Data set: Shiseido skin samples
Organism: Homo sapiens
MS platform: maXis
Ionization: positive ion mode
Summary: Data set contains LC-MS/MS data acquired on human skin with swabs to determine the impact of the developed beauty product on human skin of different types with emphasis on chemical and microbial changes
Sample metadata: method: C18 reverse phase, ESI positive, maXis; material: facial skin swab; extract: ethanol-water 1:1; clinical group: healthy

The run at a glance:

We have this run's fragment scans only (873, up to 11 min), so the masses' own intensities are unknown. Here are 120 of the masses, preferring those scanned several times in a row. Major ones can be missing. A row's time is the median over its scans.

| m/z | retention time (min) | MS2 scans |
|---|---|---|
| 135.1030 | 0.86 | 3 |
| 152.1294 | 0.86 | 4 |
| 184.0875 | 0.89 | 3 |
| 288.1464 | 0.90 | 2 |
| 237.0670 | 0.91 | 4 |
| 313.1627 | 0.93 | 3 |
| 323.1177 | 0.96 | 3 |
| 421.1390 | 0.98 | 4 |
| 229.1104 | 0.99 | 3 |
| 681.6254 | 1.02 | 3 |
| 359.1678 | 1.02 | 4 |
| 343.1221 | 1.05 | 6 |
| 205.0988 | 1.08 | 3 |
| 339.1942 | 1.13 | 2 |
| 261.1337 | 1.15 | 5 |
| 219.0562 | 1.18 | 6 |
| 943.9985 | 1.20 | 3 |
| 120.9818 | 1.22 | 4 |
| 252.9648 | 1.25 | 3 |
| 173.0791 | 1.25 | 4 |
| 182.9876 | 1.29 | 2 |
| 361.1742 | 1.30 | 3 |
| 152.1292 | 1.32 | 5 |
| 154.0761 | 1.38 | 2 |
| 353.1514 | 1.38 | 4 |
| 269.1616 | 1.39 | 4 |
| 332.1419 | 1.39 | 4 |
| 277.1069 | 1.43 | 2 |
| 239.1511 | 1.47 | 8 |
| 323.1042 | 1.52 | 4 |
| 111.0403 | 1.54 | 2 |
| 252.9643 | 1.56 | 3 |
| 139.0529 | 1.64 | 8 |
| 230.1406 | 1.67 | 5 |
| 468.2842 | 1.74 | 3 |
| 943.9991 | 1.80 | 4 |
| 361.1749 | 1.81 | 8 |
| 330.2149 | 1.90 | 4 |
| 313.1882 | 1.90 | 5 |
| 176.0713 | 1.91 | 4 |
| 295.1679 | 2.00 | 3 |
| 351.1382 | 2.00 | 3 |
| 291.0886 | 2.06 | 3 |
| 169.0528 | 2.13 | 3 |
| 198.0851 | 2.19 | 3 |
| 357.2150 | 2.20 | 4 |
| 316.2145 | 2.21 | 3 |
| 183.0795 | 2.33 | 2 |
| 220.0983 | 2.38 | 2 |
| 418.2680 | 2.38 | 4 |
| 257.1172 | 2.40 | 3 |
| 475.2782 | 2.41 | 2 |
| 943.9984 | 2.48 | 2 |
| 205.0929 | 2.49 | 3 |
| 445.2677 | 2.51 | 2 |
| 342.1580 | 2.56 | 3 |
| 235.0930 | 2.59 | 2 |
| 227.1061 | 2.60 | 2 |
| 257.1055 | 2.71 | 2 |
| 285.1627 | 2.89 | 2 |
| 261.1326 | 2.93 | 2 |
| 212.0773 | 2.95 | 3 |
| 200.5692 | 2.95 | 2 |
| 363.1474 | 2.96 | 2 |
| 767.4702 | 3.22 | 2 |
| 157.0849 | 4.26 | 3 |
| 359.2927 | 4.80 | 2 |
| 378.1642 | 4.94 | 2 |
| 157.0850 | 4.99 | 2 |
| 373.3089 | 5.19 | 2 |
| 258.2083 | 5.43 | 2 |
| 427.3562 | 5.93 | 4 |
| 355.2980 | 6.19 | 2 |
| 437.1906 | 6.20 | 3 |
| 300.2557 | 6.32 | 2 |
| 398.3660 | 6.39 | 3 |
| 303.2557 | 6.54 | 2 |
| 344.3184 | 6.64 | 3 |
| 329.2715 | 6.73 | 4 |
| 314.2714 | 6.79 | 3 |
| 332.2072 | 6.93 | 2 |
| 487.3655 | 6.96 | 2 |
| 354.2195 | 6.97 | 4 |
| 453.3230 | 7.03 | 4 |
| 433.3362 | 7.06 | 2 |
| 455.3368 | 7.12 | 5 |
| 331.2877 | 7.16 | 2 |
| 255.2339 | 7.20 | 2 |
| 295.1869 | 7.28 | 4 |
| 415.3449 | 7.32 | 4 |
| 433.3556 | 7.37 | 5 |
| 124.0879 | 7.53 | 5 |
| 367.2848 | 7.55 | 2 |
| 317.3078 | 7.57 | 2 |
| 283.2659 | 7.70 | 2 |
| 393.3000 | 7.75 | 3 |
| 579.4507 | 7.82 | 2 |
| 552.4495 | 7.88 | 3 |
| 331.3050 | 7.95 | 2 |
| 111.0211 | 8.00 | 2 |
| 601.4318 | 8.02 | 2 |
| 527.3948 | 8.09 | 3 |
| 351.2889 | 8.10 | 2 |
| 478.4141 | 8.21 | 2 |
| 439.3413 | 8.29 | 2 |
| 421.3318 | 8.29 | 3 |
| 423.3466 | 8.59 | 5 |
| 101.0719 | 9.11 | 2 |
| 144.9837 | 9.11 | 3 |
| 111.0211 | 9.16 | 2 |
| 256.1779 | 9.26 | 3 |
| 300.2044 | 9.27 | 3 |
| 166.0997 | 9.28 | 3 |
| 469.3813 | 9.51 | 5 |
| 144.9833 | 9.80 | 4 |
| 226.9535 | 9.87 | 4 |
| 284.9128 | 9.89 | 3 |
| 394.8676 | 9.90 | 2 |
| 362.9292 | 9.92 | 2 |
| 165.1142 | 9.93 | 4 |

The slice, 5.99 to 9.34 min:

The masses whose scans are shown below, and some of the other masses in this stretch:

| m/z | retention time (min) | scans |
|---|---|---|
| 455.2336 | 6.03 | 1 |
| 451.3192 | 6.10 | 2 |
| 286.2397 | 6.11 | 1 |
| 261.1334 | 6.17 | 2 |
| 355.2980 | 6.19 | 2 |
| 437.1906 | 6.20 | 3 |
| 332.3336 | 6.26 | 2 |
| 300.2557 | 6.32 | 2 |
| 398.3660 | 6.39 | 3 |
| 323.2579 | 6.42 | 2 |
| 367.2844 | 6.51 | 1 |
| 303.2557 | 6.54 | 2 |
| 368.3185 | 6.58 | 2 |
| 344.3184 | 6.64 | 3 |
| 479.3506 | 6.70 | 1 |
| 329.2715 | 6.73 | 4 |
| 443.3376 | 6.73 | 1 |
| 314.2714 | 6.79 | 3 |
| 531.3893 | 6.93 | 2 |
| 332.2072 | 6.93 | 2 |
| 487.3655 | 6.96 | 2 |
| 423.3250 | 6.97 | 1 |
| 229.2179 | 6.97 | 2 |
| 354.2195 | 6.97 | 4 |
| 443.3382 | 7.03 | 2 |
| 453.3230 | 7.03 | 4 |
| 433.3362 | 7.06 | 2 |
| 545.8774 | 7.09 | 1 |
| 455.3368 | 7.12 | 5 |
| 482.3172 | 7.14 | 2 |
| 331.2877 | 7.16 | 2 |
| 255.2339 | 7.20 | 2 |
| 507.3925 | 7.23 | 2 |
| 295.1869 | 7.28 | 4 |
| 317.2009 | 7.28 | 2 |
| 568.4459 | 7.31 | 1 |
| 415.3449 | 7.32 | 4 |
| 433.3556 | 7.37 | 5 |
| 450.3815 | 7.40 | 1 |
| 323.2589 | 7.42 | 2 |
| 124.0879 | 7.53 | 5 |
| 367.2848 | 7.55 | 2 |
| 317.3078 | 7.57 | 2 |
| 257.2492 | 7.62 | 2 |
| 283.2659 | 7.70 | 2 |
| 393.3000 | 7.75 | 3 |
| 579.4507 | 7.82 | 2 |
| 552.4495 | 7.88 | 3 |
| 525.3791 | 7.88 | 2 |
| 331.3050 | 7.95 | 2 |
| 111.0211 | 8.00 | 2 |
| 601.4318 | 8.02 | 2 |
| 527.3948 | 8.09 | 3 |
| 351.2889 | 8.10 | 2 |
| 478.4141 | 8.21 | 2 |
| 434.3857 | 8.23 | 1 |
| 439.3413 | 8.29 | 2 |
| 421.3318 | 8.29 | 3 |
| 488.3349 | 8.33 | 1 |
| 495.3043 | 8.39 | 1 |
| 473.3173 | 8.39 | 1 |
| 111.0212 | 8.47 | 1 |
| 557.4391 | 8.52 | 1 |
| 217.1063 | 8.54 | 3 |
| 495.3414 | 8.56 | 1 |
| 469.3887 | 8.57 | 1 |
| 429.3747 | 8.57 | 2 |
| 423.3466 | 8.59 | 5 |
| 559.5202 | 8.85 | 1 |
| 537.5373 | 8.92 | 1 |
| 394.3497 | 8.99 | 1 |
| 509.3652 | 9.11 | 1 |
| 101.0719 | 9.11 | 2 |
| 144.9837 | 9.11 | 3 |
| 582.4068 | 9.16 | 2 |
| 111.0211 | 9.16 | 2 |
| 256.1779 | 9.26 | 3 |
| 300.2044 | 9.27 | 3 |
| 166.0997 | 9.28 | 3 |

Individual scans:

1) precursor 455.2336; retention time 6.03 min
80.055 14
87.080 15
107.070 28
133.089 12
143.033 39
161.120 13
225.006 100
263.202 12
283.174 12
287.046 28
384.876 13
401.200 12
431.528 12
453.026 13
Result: Mass differences fit 3 H2O to 401.200.

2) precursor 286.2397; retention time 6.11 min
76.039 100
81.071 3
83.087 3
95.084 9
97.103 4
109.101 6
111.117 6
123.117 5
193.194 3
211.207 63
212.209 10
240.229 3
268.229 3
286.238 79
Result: Ion formula C16H32NO3+; adduct and structure open. Class: Carboxylic acids and derivatives.
Annotated peaks:
- 286.238 = precursor
- 211.207 = C14H27O+
- 123.117 = C9H15+
- 111.117 = C8H15+
- 109.101 = C8H13+
- 97.103 = C7H13+
- 95.084 = C7H11+
- 76.039 = C2H6NO2+

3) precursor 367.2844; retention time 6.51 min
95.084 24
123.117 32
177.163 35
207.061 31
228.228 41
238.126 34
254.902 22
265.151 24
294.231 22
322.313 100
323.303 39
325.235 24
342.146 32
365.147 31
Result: Mass differences fit C3H6 to 325.235.

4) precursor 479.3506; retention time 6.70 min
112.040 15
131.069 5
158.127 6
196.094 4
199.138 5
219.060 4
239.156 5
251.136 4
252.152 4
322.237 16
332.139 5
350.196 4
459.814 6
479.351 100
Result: Fragments with one fitting formula: 158.127 C7H16N3O+, 112.040 C5H6NO2+.

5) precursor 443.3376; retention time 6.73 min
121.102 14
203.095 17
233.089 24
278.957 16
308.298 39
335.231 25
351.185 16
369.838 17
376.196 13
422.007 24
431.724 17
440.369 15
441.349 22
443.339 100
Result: Fragments with one fitting formula: 121.102 C9H13+.

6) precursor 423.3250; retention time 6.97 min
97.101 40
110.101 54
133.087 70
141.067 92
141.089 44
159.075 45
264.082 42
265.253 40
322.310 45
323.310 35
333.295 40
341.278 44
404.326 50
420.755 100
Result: Fragments with one fitting formula: 97.101 C7H13+.

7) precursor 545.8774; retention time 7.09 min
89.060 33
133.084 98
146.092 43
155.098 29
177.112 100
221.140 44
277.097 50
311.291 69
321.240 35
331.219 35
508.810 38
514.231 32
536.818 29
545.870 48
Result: Fragments with one fitting formula: 89.060 C4H9O2+.

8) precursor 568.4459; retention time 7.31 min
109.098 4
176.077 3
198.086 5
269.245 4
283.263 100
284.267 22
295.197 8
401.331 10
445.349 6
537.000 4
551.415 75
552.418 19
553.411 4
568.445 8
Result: Ion formula probably C29H62NO9+. A better scan would help confirm this.
Possible structures for C29H58O9 [M+NH4]+ (probability):
- 13% CCCCCCCCCCCCCC(=O)OCCOCCOCCOCCOCCOCCOCCOC (in silico)
- 87% none of these
Annotated peaks:
- 568.445 = precursor
- 551.415 = C29H59O9+
- 283.263 = C18H35O2+

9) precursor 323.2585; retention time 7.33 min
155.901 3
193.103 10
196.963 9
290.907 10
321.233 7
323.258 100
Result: Ion formula probably C18H36NaO3+. Another ion of the same compound would help confirm this.

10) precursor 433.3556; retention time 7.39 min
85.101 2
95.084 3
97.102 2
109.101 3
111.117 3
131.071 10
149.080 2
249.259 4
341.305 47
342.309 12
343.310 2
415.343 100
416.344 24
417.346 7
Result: [M+H]+ of C24H48O6; a weak lead is 3-(2,3-Dihydroxypropoxy)-2-hydroxypropyl stearate, CCCCCCCCCCCCCCCCCC(=O)OCC(O)COCC(O)CO or something close to it. Class: Glycerolipids.
Possible structures for C24H48O6 [M+H]+ (probability):
- 34% 3-(2,3-Dihydroxypropoxy)-2-hydroxypropyl stearate, CCCCCCCCCCCCCCCCCC(=O)OCC(O)COCC(O)CO
- 11% CC(C)CCCCCCCCCCCCCCC(=O)OCC(O)COCC(O)CO
- 3% [2-(2,3-dihydroxypropoxy)-3-hydroxypropyl] octadecanoate, CCCCCCCCCCCCCCCCCC(=O)OCC(CO)OCC(O)CO
- 52% none of these
Annotated peaks:
- 415.343 = C24H47O5+
- 341.305 = C21H41O3+
- 131.071 = C6H11O3+

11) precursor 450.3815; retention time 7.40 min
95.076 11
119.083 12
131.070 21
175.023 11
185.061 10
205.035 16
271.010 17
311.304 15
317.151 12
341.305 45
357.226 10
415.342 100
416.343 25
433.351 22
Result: Comes out with scan 10, and together they fit one molecule, C24H48O6, as [M+H]+ there and [M+NH4]+ here. The ion is then C24H52NO6+.
Possible structures for C24H48O6 [M+NH4]+ (probability):
- 48% 3-(2,3-Dihydroxypropoxy)-2-hydroxypropyl stearate, CCCCCCCCCCCCCCCCCC(=O)OCC(O)COCC(O)CO
- 9% CC(C)CCCCCCCCCCCCCCC(=O)OCC(O)COCC(O)CO
- 43% none of these
Annotated peaks:
- 433.351 = C24H49O6+
- 415.342 = C24H47O5+
- 341.305 = C21H41O3+
- 131.070 = C6H11O3+

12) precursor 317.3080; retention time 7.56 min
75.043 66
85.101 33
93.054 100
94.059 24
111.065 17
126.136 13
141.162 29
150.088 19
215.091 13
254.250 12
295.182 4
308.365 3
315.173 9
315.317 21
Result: Ion formula probably C19H41O3+. A better scan would help confirm this.
Annotated peaks:
- 93.054 = C3H9O3+
- 85.101 = C6H13+
- 75.043 = C3H7O2+

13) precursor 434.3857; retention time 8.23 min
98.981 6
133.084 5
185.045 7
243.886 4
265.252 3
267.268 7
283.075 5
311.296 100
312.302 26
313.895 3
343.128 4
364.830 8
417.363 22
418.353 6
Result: Ion formula C24H52NO5+; adduct and structure open. Much of the strong signal is not assigned to this ion.

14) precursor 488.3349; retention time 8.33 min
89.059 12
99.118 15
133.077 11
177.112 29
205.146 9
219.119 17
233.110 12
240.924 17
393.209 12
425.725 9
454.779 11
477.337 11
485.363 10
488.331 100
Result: Fragments with one fitting formula: 99.118 C7H15+, 89.059 C4H9O2+.

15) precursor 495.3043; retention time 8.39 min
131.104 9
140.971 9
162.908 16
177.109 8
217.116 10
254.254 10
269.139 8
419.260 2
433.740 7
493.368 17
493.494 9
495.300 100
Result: Ion formula C29H45NaO3P+; adduct and structure open. Another ion of the same compound would help confirm this.

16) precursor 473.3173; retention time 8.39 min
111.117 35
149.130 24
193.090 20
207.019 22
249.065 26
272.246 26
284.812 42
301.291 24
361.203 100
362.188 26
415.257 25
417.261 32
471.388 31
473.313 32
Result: Ion formula probably C29H46O3P+. A better scan would help confirm this. Much of the strong signal is not assigned to this ion.

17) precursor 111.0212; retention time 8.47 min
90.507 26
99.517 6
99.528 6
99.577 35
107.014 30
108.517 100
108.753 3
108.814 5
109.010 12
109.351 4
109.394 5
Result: Ion formula probably C2H8O3P+. A better scan would help confirm this. Much of the strong signal is not assigned to this ion.

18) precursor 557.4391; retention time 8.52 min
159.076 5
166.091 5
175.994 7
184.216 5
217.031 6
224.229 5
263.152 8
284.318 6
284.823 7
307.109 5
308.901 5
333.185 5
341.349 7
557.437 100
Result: Ion formula C30H62NaO7+; adduct and structure open. Another ion of the same compound would help confirm this.

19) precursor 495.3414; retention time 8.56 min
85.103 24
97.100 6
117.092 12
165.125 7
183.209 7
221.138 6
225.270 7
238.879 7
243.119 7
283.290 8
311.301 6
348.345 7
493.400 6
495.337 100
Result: Fragments with one fitting formula: 97.100 C7H13+, 85.103 C6H13+.

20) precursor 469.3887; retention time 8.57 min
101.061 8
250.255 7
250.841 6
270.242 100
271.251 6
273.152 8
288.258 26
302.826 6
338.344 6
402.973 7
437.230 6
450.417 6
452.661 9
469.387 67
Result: Ion formula C26H54NaO5+; adduct and structure open. Another ion of the same compound would help confirm this.

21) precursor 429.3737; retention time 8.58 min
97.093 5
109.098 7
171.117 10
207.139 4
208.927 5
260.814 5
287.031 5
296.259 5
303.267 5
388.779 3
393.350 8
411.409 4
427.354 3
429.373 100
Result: Ion formula probably C29H49O2+. A better scan would help confirm this.

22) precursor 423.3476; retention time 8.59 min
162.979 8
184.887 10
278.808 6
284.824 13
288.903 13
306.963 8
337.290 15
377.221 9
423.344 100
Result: Ion formula probably C24H48NaO4+. Another ion of the same compound would help confirm this.

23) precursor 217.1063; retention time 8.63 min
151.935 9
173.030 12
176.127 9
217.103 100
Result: Likely inorganic or metal-containing ion. A better scan would help confirm this.

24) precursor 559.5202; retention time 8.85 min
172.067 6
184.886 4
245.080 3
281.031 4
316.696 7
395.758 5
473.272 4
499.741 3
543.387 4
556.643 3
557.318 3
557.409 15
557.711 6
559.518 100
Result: Ion formula C34H68N2NaO2+; adduct and structure open. Another ion of the same compound would help confirm this.

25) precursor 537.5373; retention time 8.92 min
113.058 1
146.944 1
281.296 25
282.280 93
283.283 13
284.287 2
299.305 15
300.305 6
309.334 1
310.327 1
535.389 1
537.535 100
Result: [M+H]+ of C34H68N2O2; a weak lead is N-[2-(hexadecanoylamino)ethyl]hexadecanamide, CCCCCCCCCCCCCCCC(=O)NCCNC(=O)CCCCCCCCCCCCCCC or something close to it. Class: Fatty Acyls.
Annotated peaks:
- 537.535 = precursor
- 299.305 = C18H39N2O+
- 282.280 = C18H36NO+
- 281.296 = C18H37N2+

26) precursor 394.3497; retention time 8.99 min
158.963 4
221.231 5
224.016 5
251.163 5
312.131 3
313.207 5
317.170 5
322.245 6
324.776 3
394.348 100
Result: Ion formula probably C28H44N+. A better scan would help confirm this.

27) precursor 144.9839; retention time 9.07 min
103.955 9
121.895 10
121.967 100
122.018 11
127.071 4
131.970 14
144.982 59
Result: Probably not a sample metabolite as such: chromium adduct ion, CrC2H7NO3+.

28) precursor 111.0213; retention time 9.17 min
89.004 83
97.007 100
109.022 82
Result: Ion formula probably C2H8O3P+. A better scan would help confirm this.

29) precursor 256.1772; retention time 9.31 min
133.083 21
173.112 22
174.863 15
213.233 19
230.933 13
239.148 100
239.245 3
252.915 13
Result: Ion formula C10H26NO6+; adduct and structure open. A better scan would help confirm this.

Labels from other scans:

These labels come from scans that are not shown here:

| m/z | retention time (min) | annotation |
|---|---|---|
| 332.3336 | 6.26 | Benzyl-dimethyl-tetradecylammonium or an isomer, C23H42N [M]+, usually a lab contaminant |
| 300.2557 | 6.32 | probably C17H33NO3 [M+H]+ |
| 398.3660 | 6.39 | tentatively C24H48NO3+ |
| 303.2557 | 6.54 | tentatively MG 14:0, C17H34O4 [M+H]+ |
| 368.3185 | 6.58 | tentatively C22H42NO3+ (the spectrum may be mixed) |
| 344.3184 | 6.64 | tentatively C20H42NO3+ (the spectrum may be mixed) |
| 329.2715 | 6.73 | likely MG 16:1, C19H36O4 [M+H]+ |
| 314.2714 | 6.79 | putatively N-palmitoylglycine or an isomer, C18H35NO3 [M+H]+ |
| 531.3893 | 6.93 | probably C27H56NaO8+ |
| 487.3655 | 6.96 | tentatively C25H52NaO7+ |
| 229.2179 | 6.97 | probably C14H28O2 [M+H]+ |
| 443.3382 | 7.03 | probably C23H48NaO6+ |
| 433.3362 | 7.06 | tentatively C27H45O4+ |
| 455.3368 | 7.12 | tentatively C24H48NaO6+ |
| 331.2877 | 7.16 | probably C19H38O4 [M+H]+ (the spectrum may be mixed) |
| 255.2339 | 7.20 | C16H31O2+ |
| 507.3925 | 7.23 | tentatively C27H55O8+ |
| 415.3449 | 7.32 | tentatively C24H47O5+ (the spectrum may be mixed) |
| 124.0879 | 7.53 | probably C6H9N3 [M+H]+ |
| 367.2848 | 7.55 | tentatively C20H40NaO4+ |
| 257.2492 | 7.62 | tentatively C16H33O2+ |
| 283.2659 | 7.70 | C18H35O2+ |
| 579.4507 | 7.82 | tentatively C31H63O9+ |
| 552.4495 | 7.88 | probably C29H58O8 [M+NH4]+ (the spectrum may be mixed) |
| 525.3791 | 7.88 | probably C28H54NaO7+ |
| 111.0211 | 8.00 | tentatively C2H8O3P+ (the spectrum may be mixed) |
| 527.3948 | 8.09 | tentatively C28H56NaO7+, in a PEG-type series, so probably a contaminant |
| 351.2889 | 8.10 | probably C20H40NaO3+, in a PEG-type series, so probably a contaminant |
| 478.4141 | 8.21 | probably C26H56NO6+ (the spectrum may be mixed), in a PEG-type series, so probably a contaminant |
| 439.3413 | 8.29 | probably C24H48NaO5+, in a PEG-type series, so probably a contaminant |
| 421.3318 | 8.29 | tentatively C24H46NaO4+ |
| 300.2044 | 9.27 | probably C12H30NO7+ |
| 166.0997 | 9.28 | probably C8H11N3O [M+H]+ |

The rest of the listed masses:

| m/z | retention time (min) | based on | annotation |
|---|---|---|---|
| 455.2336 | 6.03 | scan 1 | not assigned |
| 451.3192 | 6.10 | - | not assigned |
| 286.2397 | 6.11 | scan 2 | C16H32NO3+ |
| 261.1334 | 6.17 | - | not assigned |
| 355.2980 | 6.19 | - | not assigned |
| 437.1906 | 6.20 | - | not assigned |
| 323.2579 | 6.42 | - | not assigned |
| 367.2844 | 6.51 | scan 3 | not assigned |
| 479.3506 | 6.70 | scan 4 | not assigned |
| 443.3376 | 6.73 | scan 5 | not assigned |
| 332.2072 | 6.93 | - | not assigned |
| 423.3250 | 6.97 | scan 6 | not assigned |
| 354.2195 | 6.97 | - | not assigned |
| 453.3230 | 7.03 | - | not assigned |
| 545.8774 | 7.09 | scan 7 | not assigned |
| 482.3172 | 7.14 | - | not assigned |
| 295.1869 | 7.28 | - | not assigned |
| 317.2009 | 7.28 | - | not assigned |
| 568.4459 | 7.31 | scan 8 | tentatively C29H62NO9+ |
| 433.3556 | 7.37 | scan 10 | tentatively 3-(2,3-Dihydroxypropoxy)-2-hydroxypropyl stearate or an isomer, C24H48O6 [M+H]+, usually a lab contaminant |
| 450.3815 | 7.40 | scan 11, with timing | probably [M+NH4]+ of the molecule that gives 433.3556 (C24H48O6), usually a lab contaminant |
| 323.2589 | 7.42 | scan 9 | tentatively C18H36NaO3+ |
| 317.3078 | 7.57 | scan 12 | tentatively C19H41O3+ |
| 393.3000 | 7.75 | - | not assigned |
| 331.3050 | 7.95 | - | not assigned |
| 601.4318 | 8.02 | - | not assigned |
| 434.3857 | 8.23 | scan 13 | probably C24H52NO5+ (the spectrum may be mixed), in a PEG-type series, so probably a contaminant |
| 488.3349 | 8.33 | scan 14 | not assigned |
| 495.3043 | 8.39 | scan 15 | probably C29H45NaO3P+ |
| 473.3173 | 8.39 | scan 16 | tentatively C29H46O3P+ (the spectrum may be mixed) |
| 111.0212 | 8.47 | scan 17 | tentatively C2H8O3P+ (the spectrum may be mixed) |
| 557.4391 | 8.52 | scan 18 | probably C30H62NaO7+ |
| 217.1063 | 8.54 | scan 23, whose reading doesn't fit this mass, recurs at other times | not assigned (perhaps background, or a peak's tail) |
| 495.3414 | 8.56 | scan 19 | not assigned |
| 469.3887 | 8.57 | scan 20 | probably C26H54NaO5+ |
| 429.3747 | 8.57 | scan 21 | tentatively C29H49O2+ |
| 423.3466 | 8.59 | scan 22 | tentatively C24H48NaO4+ |
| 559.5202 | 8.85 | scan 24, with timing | probably [M+Na]+ of the molecule that gives 537.5373 (tentatively N-[2-(hexadecanoylamino)ethyl]hexadecanamide or an isomer), usually a lab contaminant |
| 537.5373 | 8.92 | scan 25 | tentatively N-[2-(hexadecanoylamino)ethyl]hexadecanamide or an isomer, C34H68N2O2 [M+H]+, usually a lab contaminant |
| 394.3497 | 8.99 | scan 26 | tentatively C28H44N+ |
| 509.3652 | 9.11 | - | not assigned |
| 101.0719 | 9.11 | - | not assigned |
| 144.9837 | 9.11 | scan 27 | probably a chromium adduct ion |
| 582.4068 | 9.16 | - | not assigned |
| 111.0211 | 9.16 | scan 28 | tentatively C2H8O3P+ |
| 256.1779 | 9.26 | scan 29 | probably C10H26NO6+ |

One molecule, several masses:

- At 7.37 min, 2 masses probably come from one molecule, tentatively 3-(2,3-Dihydroxypropoxy)-2-hydroxypropyl stearate or an isomer (C24H48O6), usually a lab contaminant: 433.3556 [M+H]+ and 450.3815 [M+NH4]+.
- At 8.92 min, 2 masses probably come from one molecule, tentatively N-[2-(hexadecanoylamino)ethyl]hexadecanamide or an isomer (C34H68N2O2), usually a lab contaminant: 537.5373 [M+H]+ and 559.5202 [M+Na]+.